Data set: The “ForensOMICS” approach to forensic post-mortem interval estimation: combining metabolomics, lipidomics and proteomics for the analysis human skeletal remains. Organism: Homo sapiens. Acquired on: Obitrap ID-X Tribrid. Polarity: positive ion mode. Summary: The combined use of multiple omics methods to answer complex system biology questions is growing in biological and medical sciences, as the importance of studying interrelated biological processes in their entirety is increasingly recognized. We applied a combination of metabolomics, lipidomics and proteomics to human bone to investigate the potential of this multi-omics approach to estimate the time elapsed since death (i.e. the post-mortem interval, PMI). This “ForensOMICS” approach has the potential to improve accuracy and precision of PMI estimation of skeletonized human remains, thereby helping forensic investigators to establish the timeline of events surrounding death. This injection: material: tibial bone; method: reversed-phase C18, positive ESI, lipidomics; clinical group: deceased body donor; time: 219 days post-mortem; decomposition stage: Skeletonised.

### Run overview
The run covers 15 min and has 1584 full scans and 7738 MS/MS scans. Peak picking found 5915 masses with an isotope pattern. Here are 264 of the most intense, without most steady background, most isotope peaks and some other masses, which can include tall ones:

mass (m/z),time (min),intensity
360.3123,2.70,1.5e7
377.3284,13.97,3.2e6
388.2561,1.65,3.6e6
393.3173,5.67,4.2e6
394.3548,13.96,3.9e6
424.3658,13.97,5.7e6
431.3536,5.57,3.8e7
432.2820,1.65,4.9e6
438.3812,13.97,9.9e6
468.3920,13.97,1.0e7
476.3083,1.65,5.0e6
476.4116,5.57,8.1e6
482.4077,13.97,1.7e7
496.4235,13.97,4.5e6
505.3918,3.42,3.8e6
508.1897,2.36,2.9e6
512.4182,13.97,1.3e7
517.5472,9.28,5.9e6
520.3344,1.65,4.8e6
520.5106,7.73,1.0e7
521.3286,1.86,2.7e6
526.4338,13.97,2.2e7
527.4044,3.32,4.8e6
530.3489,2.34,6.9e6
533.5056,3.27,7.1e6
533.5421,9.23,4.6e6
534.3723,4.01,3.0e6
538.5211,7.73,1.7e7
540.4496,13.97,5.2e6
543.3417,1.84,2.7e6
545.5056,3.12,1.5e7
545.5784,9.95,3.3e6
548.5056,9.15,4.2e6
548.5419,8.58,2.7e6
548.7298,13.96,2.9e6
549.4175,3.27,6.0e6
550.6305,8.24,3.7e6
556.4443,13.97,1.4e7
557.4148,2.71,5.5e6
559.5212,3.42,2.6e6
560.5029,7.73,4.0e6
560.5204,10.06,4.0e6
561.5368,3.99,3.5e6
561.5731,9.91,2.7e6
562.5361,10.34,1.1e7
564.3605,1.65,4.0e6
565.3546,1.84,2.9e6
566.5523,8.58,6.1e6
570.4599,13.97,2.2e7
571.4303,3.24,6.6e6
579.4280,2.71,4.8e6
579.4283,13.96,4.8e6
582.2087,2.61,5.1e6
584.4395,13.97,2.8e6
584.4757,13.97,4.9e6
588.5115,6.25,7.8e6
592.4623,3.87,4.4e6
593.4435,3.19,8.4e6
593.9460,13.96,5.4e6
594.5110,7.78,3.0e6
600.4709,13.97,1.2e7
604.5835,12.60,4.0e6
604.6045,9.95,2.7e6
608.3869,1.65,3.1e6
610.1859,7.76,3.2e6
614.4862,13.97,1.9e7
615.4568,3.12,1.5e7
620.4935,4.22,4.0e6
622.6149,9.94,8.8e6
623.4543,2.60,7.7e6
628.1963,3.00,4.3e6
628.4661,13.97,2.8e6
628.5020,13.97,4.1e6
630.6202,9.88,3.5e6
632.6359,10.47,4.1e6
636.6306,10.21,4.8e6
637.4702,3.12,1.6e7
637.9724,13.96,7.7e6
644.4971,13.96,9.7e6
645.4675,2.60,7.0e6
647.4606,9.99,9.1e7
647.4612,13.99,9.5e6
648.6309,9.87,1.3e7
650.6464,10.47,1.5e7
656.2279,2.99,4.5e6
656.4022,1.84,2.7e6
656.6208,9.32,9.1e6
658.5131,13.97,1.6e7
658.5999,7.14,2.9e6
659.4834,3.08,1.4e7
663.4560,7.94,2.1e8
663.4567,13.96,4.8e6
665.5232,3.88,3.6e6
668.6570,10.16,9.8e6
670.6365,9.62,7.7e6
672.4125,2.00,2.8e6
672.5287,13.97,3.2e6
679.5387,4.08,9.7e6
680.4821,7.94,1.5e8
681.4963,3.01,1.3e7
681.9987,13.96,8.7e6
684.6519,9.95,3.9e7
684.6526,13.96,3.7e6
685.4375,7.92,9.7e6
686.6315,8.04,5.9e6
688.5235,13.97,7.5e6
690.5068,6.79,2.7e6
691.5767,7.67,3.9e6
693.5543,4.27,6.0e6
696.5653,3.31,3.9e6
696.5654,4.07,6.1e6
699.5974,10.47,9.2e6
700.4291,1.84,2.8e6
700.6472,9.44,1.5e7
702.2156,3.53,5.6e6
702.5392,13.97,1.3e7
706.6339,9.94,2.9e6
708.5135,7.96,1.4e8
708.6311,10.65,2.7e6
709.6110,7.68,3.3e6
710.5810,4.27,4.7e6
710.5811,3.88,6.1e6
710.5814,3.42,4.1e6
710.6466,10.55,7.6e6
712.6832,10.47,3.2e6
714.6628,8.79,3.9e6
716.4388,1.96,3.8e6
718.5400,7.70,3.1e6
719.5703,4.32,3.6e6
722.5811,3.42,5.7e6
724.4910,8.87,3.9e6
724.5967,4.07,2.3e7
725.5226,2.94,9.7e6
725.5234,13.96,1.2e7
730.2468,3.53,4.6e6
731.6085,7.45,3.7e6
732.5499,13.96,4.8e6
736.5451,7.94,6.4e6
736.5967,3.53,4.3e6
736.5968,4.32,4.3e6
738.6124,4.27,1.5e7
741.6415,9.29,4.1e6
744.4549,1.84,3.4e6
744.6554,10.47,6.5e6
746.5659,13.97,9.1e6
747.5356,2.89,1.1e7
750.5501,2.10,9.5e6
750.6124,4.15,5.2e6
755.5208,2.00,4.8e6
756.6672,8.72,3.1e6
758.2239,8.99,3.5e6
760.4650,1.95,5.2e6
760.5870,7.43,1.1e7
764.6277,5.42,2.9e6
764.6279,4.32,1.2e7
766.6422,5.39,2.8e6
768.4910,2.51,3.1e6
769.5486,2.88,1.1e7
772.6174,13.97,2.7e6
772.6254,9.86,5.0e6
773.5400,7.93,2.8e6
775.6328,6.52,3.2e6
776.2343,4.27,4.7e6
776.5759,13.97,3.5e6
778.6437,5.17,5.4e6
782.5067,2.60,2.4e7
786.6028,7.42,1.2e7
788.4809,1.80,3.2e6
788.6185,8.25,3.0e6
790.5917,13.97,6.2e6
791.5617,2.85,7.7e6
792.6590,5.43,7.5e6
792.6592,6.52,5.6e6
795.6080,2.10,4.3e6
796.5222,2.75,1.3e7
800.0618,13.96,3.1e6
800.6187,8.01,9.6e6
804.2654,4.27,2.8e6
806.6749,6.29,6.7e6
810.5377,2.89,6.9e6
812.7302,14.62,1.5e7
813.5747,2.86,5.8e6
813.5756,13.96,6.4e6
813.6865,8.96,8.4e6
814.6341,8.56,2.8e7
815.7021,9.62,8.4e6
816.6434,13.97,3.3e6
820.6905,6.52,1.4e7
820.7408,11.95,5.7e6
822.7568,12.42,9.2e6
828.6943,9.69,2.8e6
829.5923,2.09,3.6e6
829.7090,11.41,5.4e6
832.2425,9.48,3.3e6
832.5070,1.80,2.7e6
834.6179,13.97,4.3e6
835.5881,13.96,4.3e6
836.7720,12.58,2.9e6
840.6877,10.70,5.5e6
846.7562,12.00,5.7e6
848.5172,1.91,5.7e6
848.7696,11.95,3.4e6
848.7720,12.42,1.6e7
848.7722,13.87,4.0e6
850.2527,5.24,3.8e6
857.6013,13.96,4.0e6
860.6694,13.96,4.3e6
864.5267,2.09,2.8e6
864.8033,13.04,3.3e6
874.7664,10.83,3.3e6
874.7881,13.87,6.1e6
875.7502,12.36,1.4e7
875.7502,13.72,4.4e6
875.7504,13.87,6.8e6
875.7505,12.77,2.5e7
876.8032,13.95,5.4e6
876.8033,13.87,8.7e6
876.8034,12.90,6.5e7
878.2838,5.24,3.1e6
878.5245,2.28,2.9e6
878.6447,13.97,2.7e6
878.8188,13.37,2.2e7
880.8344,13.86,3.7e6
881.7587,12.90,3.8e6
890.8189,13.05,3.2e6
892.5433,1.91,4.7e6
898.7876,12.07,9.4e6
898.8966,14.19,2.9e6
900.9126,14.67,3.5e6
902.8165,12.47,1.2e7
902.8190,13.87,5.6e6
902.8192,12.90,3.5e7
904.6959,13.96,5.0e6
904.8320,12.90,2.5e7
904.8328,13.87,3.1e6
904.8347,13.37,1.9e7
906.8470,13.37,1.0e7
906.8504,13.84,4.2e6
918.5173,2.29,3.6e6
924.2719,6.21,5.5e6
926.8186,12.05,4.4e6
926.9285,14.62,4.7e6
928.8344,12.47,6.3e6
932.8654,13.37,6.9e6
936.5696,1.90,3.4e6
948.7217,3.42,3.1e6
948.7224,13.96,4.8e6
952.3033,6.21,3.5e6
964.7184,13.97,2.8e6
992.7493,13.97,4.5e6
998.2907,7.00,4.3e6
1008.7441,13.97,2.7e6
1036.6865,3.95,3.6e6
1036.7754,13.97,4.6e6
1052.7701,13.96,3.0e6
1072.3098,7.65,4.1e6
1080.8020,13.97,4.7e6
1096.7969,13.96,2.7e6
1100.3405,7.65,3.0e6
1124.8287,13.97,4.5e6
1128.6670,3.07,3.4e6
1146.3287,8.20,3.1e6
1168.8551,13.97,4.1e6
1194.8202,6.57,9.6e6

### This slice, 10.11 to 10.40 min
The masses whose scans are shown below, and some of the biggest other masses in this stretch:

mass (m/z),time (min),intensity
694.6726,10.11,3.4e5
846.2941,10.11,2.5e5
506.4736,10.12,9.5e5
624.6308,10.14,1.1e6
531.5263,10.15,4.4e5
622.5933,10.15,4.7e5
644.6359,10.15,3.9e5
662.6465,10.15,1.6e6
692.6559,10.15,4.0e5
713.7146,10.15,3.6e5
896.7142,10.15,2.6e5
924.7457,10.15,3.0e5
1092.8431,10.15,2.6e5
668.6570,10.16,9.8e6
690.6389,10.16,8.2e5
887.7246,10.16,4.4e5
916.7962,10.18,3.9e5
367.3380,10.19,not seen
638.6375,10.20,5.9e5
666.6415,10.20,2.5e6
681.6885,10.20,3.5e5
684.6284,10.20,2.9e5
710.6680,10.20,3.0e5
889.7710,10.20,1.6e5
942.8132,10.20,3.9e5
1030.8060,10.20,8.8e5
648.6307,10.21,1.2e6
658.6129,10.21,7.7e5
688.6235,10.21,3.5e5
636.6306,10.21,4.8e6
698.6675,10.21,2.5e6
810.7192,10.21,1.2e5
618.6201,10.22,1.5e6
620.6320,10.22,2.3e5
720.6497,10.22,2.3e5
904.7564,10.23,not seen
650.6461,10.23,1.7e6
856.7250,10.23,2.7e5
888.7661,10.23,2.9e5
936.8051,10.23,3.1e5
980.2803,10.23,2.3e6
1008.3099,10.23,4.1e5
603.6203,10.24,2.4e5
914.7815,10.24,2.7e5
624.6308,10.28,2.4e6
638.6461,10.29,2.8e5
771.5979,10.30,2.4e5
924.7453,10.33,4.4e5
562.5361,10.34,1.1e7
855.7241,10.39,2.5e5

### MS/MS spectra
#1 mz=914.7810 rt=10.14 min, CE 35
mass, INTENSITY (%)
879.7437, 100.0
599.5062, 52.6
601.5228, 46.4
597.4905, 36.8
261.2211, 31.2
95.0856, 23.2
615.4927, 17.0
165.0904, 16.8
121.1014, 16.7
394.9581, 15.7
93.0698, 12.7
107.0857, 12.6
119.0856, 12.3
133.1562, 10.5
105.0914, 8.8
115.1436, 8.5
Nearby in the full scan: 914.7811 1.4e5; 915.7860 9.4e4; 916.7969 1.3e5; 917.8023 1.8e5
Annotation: Ion C57H104NO7+, likely [M+NH4]+ of C57H100O7; structure open. Confidence 0.89. Class: Glycerolipids. A better scan would help confirm this.
Peaks:
  m/z 879.7437 C57H99O6+ loss of H2O + NH3
  m/z 599.5062 C39H67O4+
  m/z 597.4905 C39H65O4+
  m/z 261.2211 C18H29O+
  m/z 165.0904 C10H13O2+
  m/z 121.1014 C9H13+
  m/z 119.0856 C9H11+
  m/z 107.0857 C8H11+
  m/z 105.0914 C5H13O2+
  m/z 95.0856 C7H11+
  m/z 93.0698 C7H9+

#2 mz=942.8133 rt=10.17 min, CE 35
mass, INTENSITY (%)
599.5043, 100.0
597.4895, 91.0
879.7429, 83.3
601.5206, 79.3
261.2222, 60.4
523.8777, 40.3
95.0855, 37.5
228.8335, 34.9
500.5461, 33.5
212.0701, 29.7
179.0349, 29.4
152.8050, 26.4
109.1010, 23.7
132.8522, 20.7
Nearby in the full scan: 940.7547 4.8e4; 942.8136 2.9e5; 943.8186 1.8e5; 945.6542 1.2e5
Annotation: Tentative composition C59H108NO7+. A better scan would help confirm this. Confidence 0.81.
Peaks:
  m/z 879.7429 C57H99O6+
  m/z 601.5206 C39H69O4+
  m/z 599.5043 C39H67O4+
  m/z 597.4895 C39H65O4+
  m/z 261.2222 C18H29O+
  m/z 212.0701 C13H10NO2+
  m/z 179.0349 C9H7O4+
  m/z 109.1010 C8H13+
  m/z 95.0855 C7H11+

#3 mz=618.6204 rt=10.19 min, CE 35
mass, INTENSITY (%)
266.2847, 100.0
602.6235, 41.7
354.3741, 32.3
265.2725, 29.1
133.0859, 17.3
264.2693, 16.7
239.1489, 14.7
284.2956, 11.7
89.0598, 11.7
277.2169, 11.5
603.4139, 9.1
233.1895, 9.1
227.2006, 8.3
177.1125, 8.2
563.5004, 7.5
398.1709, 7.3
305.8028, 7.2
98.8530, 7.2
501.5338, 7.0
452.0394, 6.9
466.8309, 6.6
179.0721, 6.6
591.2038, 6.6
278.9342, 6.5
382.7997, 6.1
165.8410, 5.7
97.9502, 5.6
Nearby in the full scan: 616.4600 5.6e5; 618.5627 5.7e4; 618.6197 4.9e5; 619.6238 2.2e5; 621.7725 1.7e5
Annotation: Tentative composition C41H80NO2+. Confidence 0.59.
Peaks:
  m/z 354.3741 C23H48NO+
  m/z 284.2956 C18H38NO+
  m/z 277.2169 C18H29O2+
  m/z 266.2847 C18H36N+
  m/z 264.2693 C18H34N+
  m/z 233.1895 C16H25O+
  m/z 227.2006 C14H27O2+

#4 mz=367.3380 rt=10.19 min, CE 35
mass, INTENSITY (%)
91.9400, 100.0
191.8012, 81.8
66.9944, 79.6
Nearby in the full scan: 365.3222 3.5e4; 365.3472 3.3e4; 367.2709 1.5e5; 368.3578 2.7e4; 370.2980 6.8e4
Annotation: Tentative composition C27H43+. A better scan would help confirm this. Some main peaks are unassigned, so the spectrum may be mixed.

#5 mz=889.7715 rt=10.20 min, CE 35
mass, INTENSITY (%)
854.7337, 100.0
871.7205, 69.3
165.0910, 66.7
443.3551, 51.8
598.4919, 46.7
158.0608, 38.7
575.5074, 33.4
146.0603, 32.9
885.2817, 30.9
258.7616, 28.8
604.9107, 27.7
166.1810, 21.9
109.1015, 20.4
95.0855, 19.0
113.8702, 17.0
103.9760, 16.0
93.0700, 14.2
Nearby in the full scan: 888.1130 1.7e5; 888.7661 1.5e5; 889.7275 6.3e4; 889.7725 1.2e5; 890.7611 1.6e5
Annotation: Tentative composition C55H102NO7+. The selected precursor is its M+1 isotope peak. Confidence 0.77.

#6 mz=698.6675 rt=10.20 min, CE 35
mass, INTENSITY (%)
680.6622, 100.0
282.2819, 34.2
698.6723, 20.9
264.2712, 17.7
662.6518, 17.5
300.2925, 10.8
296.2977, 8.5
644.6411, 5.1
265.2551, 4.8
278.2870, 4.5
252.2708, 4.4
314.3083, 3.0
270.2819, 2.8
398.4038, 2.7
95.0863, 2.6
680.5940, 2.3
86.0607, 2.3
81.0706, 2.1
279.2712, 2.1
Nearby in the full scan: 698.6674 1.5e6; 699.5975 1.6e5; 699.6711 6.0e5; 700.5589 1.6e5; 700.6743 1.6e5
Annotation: Tentative composition C43H88NO5+. A better scan would help confirm this.

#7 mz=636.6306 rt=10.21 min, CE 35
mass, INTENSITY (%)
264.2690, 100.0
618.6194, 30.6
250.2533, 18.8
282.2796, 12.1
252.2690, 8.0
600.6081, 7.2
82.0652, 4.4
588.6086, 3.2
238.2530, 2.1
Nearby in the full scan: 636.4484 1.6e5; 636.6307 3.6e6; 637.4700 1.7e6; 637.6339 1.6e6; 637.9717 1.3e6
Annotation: ceramide; Cer 18:1;O2/23:0; C41H81NO3; [M+H]+.
Peaks:
  m/z 618.6194 C41H80NO2+ loss of H2O
  m/z 600.6081 C41H78NO+ loss of 2 H2O
  m/z 282.2796 C18H36NO+
  m/z 264.2690 C18H34N+
  m/z 252.2690 C17H34N+
  m/z 250.2533 C17H32N+
  m/z 82.0652 C5H8N+

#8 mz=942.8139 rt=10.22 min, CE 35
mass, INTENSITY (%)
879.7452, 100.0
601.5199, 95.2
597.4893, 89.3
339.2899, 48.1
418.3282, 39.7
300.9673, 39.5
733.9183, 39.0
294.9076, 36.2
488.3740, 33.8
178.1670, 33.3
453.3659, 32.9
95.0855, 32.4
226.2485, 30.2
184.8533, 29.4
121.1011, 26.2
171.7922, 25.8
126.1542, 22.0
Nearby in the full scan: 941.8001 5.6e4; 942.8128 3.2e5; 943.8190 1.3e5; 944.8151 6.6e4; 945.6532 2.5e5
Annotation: Tentative composition C59H108NO7+. Confidence 0.51.
Peaks:
  m/z 879.7452 C57H99O6+
  m/z 601.5199 C39H69O4+
  m/z 597.4893 C39H65O4+
  m/z 488.3740 C30H50NO4+
  m/z 339.2899 C21H39O3+
  m/z 121.1011 C9H13+
  m/z 95.0855 C7H11+

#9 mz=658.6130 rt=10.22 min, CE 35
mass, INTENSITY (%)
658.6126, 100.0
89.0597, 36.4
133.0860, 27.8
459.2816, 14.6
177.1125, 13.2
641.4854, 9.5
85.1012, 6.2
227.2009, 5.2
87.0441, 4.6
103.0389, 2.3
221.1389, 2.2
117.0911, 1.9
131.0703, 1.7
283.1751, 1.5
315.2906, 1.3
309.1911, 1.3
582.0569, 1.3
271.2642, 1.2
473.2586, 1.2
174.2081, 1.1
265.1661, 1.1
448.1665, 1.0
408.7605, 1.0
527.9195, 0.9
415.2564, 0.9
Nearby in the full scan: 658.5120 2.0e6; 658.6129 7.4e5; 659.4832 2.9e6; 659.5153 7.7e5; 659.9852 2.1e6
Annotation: Elutes with scan 7, and together they fit one molecule, C41H81NO3, as [M+H]+ there and [M+Na]+ here. Lipid Cer 41:1;O2 (C41H81NO3, [M+Na]+); chains and positions are not fixed. This ion alone may not settle the call. Confidence 0.93.
Peaks:
  m/z 658.6126 precursor
  m/z 227.2009 C14H27O2+
  m/z 131.0703 C6H11O3+
  m/z 117.0911 C6H13O2+
  m/z 103.0389 C4H7O3+
  m/z 87.0441 C4H7O2+
  m/z 85.1012 C6H13+

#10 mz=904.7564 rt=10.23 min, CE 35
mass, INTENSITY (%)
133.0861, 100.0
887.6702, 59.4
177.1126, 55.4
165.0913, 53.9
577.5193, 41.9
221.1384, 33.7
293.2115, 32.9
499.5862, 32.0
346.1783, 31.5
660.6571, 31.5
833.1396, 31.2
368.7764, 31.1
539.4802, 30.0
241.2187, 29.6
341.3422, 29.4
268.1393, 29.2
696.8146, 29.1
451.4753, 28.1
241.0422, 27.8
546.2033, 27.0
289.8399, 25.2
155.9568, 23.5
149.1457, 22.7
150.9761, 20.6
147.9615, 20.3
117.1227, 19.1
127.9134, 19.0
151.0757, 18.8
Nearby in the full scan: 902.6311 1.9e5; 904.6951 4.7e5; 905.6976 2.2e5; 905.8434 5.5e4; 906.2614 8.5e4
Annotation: Low-mass fragments fit 165.0913 C10H13O2+, 151.0757 C9H11O2+.

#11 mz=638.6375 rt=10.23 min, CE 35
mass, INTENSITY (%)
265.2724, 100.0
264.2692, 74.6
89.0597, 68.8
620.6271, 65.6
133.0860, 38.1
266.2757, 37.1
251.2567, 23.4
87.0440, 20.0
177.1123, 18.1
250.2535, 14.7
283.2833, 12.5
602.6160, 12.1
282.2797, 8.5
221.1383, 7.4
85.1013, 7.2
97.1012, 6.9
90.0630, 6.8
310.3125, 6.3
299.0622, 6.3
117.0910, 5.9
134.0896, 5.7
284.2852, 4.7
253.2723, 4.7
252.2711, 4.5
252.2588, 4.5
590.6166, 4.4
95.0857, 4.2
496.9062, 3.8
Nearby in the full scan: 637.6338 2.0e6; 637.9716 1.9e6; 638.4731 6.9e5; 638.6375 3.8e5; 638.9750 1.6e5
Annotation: Composition C41H82NO3+; not identified further. The selected precursor is its M+2 isotope peak. The spectrum may be mixed.

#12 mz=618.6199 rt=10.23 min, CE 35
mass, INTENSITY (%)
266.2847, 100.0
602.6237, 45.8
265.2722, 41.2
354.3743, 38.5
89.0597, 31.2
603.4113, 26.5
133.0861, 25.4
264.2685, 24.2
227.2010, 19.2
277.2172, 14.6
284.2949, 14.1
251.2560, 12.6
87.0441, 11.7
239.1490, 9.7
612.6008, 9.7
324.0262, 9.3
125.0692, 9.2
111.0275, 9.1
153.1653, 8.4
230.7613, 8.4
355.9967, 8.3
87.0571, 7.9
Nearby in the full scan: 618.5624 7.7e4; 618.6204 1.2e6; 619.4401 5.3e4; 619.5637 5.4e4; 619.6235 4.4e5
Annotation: Appears at about the same time as scan 7, and together they fit one molecule, C41H81NO3, as [M+H]+ there and [M+H-H2O]+ here. The ion is then C41H80NO2+.
Peaks:
  m/z 354.3743 C23H48NO+
  m/z 284.2949 C18H38NO+
  m/z 277.2172 C18H29O2+
  m/z 266.2847 C18H36N+
  m/z 264.2685 C18H34N+
  m/z 227.2010 C14H27O2+
  m/z 87.0441 C4H7O2+

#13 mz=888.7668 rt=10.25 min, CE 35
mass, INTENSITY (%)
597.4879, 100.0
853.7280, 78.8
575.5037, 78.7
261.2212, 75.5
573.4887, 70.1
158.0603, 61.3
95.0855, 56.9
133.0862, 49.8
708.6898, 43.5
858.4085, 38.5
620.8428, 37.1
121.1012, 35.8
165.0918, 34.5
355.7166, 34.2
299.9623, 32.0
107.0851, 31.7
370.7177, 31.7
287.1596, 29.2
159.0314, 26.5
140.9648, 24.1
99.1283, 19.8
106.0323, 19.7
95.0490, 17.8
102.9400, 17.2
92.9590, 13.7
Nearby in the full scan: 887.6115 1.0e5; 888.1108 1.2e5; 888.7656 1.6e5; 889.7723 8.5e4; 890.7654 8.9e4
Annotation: Tentative composition C55H102NO7+. A better scan would help confirm this. Confidence 0.90.
Peaks:
  m/z 853.7280 C55H97O6+ loss of H2O + NH3
  m/z 708.6898 C45H90NO4+
  m/z 575.5037 C37H67O4+
  m/z 573.4887 C37H65O4+
  m/z 261.2212 C18H29O+
  m/z 165.0918 C10H13O2+
  m/z 159.0314 C9H5NO2+•
  m/z 158.0603 C10H8NO+
  m/z 121.1012 C9H13+
  m/z 107.0851 C8H11+
  m/z 95.0855 C7H11+
  m/z 95.0490 C6H7O+

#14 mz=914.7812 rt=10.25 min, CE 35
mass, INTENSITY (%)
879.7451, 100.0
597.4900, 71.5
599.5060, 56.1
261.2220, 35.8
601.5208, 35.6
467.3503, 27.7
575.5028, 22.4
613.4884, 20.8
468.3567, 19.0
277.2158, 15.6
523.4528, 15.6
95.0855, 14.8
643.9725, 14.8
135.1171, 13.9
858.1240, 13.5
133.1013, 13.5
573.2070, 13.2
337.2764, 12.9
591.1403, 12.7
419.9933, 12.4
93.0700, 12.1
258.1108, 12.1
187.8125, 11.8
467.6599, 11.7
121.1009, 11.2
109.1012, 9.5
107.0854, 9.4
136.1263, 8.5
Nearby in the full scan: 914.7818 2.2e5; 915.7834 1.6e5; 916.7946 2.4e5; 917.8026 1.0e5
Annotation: Tentative composition C57H104NO7+.
Peaks:
  m/z 879.7451 C57H99O6+ loss of H2O + NH3
  m/z 601.5208 C39H69O4+
  m/z 599.5060 C39H67O4+
  m/z 597.4900 C39H65O4+
  m/z 575.5028 C37H67O4+
  m/z 523.4528 C36H59O2+
  m/z 337.2764 C24H35N+•
  m/z 277.2158 C18H29O2+
  m/z 261.2220 C18H29O+
  m/z 258.1108 C12H18O6+•
  m/z 135.1171 C10H15+
  m/z 121.1009 C9H13+
  m/z 109.1012 C8H13+
  m/z 107.0854 C8H11+
  m/z 95.0855 C7H11+
  m/z 93.0700 C7H9+

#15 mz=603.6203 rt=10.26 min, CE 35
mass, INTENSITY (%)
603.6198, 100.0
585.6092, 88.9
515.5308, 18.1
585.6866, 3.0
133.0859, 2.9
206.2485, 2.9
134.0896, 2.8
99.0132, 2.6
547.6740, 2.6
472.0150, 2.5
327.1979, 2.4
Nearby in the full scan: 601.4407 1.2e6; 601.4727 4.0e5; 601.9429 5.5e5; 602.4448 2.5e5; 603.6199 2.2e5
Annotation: Tentative composition C40H79N2O+. Confidence 0.65.
Peaks:
  m/z 603.6198 precursor
  m/z 585.6092 C40H77N2+ loss of H2O
  m/z 515.5308 C35H67N2+ loss of C5H12O

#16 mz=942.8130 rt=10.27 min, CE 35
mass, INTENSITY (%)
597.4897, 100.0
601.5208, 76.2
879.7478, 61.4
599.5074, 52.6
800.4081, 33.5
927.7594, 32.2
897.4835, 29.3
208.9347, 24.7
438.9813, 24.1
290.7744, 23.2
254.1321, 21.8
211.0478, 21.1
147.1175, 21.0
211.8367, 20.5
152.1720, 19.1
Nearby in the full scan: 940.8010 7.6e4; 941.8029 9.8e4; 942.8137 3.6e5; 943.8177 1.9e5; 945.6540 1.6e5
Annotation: Tentative composition C59H108NO7+. A better scan would help confirm this.

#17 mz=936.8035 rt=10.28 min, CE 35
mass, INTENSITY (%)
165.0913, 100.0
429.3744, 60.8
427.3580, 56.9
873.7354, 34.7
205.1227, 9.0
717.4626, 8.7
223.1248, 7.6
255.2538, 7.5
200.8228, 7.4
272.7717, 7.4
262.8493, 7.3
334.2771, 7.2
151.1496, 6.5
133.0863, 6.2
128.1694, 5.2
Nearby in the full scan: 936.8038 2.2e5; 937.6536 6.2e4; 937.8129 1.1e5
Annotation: Tentative composition C60H106NO6+. A better scan would help confirm this. Confidence 0.70.
Peaks:
  m/z 873.7354 C58H97O5+
  m/z 429.3744 C29H49O2+
  m/z 427.3580 C29H47O2+
  m/z 205.1227 C13H17O2+
  m/z 165.0913 C10H13O2+

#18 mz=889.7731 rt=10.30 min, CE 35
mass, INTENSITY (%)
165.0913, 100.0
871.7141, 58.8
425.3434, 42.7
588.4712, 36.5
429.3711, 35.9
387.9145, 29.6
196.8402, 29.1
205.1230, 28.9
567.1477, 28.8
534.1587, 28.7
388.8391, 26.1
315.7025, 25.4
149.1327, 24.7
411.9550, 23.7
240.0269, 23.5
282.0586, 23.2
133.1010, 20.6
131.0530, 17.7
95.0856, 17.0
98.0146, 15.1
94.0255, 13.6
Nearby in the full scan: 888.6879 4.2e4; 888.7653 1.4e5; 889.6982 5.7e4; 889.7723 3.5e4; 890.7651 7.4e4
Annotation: Tentative composition C55H102NO7+. The selected precursor is its M+1 isotope peak. The spectrum may be mixed.

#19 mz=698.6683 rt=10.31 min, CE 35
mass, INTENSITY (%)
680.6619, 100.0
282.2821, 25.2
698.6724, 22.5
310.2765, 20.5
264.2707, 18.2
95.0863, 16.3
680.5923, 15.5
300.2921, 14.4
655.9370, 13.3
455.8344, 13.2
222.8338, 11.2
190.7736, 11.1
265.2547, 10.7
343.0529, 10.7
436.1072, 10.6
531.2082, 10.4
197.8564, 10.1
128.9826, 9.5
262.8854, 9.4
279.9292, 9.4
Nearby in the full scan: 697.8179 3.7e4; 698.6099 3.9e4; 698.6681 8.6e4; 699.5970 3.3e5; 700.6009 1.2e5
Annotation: Tentative composition C43H88NO5+.

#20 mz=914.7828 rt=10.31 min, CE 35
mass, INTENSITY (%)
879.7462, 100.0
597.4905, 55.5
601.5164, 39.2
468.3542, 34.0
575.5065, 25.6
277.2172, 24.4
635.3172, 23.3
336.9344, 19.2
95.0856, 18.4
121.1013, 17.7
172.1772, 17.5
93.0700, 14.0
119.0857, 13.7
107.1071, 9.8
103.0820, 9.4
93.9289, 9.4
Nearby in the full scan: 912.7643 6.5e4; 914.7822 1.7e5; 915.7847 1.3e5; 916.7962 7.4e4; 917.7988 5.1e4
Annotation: Tentative composition C57H104NO7+.
Peaks:
  m/z 879.7462 C57H99O6+ loss of H2O + NH3
  m/z 597.4905 C39H65O4+
  m/z 277.2172 C18H29O2+
  m/z 121.1013 C9H13+
  m/z 119.0857 C9H11+
  m/z 95.0856 C7H11+
  m/z 93.0700 C7H9+

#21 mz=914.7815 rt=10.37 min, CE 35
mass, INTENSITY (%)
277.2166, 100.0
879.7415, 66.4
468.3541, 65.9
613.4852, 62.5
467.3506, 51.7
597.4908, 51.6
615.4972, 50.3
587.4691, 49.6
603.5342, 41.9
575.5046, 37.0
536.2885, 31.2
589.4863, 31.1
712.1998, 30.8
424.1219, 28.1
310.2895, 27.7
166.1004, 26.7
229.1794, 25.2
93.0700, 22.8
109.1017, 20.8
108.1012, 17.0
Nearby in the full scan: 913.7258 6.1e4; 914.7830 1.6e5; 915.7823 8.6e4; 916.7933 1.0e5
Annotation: Tentative composition C57H104NO7+.
Peaks:
  m/z 879.7415 C57H99O6+ loss of H2O + NH3
  m/z 615.4972 C39H67O5+
  m/z 613.4852 C39H65O5+
  m/z 603.5342 C39H71O4+
  m/z 587.4691 C37H63O5+
  m/z 575.5046 C37H67O4+
  m/z 277.2166 C18H29O2+
  m/z 229.1794 C13H25O3+
  m/z 109.1017 C8H13+
  m/z 93.0700 C7H9+

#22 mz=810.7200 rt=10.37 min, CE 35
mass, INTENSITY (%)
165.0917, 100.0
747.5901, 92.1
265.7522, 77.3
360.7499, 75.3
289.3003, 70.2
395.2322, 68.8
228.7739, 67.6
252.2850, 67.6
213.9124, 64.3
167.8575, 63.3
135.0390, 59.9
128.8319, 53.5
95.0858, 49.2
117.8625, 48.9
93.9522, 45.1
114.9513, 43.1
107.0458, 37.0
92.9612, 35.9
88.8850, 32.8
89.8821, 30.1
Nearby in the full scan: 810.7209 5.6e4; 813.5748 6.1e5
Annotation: Composition C49H96NO7+; not identified further. A better scan would help confirm this. Some main peaks are unassigned, so the spectrum may be mixed.

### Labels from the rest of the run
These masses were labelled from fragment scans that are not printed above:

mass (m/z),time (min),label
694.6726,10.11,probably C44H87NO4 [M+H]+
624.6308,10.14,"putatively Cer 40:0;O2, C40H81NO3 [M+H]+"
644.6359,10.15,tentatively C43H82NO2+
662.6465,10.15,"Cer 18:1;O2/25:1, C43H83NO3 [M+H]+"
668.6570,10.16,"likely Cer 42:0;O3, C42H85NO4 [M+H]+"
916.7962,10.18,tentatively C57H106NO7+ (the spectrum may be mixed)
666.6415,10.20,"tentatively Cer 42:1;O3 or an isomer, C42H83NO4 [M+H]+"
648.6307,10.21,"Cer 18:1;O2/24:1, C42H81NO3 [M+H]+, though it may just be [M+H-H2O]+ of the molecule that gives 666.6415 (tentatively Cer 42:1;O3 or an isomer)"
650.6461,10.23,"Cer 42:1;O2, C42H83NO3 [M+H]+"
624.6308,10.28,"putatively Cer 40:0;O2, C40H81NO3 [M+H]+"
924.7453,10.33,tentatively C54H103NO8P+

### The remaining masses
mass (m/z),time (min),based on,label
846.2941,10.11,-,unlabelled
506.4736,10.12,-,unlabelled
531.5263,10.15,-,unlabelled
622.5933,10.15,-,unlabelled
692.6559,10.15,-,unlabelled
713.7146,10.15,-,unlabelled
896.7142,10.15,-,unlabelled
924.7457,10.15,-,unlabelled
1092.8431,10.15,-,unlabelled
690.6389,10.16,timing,probably [M+Na]+ of the molecule that gives 668.6570 (likely Cer 42:0;O3)
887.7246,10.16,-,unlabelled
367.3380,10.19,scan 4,"tentatively C27H43+ (the spectrum may be mixed) (not in the survey scan, so doubtful)"
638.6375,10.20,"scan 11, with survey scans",probably an isotope peak of 636.6306
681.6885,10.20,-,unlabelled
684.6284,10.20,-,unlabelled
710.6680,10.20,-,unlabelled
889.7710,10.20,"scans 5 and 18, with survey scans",probably an isotope peak of 888.7661
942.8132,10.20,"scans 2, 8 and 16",tentatively C59H108NO7+
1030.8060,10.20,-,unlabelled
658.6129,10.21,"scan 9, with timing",probably [M+Na]+ of the molecule that gives 636.6306 (Cer 18:1;O2/23:0)
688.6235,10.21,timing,probably [M+Na]+ of the molecule that gives 666.6415 (tentatively Cer 42:1;O3 or an isomer)
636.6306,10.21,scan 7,"Cer 18:1;O2/23:0, C41H81NO3 [M+H]+"
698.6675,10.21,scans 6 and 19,tentatively C43H88NO5+
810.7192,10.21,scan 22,probably C49H96NO7+ (the spectrum may be mixed)
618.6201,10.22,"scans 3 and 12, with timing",probably [M+H-H2O]+ of the molecule that gives 636.6306 (Cer 18:1;O2/23:0)
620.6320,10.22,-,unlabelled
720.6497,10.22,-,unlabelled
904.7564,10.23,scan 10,unlabelled
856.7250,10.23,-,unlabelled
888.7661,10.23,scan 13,tentatively C55H102NO7+
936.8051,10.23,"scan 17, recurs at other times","tentatively C60H106NO6+ (perhaps background, or a peak's tail)"
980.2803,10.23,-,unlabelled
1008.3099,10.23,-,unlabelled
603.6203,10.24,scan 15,tentatively C40H79N2O+
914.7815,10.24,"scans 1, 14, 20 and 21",probably C57H100O7 [M+NH4]+
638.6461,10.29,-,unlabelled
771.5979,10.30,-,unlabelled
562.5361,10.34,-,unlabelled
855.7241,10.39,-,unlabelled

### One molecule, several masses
- At 10.16 min, 2 masses probably come from one molecule, likely Cer 42:0;O3 (C42H85NO4): 668.6570 [M+H]+ and 690.6389 [M+Na]+.
- At 10.20 min, 2 masses probably come from one molecule, tentatively Cer 42:1;O3 or an isomer (C42H83NO4): 666.6415 [M+H]+ and 688.6235 [M+Na]+.
- At 10.21 min, 3 masses probably come from one molecule, Cer 18:1;O2/23:0 (C41H81NO3): 636.6306 [M+H]+, 658.6129 [M+Na]+ and 618.6201 [M+H-H2O]+.